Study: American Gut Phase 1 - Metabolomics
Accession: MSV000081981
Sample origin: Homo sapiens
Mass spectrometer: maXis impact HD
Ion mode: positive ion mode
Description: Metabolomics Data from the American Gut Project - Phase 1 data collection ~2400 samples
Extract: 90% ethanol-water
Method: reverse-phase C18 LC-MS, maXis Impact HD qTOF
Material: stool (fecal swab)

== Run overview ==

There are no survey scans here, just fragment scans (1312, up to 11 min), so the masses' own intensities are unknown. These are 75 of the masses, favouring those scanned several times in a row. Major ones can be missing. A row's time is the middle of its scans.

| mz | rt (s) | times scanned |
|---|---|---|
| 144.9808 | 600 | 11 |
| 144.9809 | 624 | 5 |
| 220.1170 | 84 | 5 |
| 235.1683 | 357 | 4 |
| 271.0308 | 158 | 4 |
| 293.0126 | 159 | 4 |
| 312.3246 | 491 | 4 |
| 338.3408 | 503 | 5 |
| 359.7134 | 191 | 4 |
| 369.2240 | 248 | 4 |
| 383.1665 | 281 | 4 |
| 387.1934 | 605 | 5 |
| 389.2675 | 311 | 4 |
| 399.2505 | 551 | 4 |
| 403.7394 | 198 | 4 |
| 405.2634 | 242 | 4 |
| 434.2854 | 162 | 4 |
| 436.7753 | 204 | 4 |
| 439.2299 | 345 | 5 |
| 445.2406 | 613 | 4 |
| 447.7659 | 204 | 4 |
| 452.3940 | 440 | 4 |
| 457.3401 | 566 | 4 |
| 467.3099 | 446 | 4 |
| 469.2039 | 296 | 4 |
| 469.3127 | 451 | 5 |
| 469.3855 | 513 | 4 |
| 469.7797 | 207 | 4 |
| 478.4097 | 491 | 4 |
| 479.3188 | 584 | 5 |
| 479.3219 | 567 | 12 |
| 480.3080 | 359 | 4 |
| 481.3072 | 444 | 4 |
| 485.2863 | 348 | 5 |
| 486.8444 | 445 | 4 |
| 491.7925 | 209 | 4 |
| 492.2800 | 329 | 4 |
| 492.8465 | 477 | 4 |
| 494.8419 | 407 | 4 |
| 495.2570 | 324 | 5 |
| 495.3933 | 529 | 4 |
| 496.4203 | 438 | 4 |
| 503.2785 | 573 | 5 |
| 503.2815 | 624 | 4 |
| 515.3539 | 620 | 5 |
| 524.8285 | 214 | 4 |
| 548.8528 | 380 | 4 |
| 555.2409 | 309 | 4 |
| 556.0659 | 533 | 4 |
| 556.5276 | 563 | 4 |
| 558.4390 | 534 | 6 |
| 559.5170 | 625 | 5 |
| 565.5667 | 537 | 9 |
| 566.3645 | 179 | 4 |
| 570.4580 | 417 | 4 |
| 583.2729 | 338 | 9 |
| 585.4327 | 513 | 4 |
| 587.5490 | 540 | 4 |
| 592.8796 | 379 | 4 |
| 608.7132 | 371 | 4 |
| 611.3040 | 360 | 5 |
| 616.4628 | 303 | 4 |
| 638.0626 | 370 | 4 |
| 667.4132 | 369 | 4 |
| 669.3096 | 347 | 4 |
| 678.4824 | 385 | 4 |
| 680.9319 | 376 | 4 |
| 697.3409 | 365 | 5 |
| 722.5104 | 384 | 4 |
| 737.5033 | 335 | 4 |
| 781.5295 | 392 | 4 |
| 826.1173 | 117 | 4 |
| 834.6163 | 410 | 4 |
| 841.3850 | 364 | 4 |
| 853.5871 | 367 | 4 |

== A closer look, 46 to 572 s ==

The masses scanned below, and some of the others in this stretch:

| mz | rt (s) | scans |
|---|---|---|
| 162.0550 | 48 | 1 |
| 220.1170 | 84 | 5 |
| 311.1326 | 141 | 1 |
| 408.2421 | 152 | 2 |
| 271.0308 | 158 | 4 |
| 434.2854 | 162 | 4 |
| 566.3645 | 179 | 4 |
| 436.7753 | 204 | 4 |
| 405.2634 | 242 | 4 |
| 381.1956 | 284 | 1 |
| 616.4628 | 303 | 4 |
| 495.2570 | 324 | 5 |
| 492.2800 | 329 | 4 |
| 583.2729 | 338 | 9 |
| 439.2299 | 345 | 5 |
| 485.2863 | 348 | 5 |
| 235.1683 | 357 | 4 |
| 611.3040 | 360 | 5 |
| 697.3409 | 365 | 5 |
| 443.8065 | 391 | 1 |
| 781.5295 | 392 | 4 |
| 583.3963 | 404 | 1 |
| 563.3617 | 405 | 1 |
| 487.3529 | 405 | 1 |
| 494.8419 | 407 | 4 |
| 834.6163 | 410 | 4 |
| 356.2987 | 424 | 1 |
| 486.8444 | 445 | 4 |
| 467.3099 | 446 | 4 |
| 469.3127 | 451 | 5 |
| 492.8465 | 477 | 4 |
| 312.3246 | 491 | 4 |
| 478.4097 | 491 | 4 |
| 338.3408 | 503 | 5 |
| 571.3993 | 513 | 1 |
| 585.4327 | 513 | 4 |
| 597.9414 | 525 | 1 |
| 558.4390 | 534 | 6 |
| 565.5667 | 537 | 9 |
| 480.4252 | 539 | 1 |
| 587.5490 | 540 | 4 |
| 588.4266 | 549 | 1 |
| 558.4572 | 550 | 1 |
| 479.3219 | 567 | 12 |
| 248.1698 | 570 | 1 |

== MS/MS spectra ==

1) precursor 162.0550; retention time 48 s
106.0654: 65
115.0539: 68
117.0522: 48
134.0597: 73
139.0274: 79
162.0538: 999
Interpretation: Ion C9H8NO2+, likely [M+H]+ of C9H7NO2; structure open.

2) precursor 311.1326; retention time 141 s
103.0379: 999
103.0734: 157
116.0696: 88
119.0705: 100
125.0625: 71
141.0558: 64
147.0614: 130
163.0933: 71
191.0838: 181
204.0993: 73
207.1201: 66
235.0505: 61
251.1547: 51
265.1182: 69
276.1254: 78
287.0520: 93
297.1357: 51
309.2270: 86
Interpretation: Tentative composition C12H23O9+. This scan alone may not settle the call.
Peak formulas, by exact mass: 103.0379 = C4H7O3+; 119.0705 = C5H11O3+ (C7H12O6 lost)

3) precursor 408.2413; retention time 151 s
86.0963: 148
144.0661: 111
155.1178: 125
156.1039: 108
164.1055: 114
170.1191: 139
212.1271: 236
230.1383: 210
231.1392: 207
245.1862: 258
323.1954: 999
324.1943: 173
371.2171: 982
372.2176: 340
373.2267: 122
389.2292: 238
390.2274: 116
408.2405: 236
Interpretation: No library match. No confident formula. By mass alone: 155.1178 C8H15N2O+, 144.0661 C6H10NO3+, 86.0963 C5H12N+.

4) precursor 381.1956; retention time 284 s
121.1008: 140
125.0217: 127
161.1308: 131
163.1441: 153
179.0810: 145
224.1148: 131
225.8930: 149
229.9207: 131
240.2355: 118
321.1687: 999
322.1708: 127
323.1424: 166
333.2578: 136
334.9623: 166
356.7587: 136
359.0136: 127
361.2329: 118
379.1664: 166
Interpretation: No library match. No confident formula. By mass alone: 121.1008 C9H13+.

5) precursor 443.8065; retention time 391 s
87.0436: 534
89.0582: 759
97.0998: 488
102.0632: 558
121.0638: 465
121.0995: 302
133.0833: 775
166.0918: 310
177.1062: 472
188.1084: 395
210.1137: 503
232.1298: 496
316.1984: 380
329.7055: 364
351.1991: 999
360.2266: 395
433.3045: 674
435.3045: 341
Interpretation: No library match. No confident formula. By mass alone: 87.0436 C4H7O2+.

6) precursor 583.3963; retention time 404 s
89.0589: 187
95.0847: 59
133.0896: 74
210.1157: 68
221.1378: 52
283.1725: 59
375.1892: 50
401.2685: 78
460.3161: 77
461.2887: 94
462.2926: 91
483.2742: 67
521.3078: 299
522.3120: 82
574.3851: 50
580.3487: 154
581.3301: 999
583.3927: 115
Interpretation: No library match. No confident formula. By mass alone: 95.0847 C7H11+, 89.0589 C4H9O2+.

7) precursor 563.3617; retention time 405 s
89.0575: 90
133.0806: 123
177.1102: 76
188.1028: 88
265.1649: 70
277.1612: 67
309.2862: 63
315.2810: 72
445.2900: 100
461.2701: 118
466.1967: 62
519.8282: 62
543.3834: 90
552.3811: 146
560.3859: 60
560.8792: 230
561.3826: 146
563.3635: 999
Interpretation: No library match. No confident formula.

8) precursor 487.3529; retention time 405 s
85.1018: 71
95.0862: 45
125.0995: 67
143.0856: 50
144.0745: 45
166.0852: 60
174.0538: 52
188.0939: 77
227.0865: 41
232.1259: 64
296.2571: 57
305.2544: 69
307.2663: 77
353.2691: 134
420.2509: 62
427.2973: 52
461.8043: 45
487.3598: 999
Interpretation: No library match. No confident formula. By mass alone: 143.0856 C11H11+, 95.0862 C7H11+, 85.1018 C6H13+.

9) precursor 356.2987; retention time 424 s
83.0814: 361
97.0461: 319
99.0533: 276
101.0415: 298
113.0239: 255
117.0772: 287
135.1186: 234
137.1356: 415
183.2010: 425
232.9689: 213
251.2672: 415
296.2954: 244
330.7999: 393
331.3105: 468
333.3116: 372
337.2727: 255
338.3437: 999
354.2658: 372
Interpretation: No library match. No confident formula. By mass alone: 113.0239 C5H5O3+.

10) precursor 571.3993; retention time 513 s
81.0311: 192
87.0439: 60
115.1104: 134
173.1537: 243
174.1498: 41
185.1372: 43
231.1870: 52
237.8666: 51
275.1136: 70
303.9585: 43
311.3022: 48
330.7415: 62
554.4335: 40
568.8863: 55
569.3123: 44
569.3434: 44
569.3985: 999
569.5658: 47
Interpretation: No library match. No confident formula. By mass alone: 173.1537 C10H21O2+, 87.0439 C4H7O2+.

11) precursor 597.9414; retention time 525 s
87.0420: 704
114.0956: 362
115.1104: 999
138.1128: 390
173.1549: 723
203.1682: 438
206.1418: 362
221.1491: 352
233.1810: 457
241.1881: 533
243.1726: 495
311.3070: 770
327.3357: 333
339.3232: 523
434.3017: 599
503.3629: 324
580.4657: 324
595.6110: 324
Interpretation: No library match. No confident formula.

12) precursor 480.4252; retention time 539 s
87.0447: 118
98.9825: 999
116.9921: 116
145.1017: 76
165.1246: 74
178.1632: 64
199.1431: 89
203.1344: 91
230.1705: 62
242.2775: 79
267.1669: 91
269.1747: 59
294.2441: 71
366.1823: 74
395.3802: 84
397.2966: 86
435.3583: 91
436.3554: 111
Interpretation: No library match. No confident formula. By mass alone: 145.1017 C11H13+, 87.0447 C4H7O2+.

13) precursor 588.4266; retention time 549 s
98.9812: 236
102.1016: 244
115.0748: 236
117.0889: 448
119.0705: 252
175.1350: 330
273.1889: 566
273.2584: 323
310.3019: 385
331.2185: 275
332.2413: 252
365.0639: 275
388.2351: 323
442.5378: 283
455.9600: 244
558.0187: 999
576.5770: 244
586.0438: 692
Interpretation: Tentative composition C35H58NO6+.

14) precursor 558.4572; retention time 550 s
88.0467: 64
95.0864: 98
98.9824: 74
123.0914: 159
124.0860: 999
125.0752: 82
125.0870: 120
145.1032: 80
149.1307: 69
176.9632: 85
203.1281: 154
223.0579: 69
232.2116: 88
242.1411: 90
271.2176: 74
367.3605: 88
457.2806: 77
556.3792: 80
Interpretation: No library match. No confident formula. By mass alone: 124.0860 C6H10N3+, 123.0914 C7H11N2+.

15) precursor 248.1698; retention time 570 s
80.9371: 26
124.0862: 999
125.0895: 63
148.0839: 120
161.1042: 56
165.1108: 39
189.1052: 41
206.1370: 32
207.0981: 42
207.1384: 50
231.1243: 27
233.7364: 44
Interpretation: Tentative composition C12H19N6+. The selected precursor is its M+1 isotope peak.

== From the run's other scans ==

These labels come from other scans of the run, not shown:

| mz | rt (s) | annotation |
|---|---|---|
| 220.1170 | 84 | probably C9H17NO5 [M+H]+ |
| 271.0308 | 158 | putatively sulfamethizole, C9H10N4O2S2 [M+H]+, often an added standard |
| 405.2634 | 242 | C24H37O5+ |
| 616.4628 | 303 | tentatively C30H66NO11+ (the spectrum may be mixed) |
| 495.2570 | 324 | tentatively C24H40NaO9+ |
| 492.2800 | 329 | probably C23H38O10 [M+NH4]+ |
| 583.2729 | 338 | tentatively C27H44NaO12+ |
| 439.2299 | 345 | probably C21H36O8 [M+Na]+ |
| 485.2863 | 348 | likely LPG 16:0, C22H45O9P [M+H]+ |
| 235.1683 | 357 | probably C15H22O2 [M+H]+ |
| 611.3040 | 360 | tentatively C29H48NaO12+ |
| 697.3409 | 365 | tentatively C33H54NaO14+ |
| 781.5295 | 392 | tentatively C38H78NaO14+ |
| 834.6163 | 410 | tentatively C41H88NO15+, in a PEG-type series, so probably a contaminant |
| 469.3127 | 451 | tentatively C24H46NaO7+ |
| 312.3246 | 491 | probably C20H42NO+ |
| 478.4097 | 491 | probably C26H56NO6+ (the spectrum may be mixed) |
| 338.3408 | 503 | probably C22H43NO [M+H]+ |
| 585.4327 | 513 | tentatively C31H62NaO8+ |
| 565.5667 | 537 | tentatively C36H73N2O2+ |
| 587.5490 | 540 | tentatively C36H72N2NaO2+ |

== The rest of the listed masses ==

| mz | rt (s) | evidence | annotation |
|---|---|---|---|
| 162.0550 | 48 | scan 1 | probably C9H7NO2 [M+H]+ |
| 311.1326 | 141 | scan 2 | tentatively C12H23O9+ |
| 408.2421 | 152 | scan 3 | not assigned |
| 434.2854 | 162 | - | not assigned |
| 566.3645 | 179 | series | likely a PEG-type polymer or detergent, one of a series with steps of C2H4O |
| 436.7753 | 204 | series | likely a PEG-type polymer or detergent, one of a series with steps of C2H4O |
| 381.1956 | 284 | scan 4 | not assigned |
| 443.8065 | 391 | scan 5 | not assigned |
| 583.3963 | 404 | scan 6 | not assigned |
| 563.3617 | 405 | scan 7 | not assigned |
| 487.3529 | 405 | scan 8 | not assigned |
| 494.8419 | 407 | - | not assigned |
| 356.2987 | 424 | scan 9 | not assigned |
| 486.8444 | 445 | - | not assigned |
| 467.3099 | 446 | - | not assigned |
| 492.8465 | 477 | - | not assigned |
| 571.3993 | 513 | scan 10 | not assigned |
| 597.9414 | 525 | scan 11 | not assigned |
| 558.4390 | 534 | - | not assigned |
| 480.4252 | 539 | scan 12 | not assigned |
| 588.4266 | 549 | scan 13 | tentatively C35H58NO6+ |
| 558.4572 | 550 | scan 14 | not assigned |
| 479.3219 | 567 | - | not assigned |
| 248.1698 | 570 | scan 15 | perhaps an isotope peak of C12H19N6+ |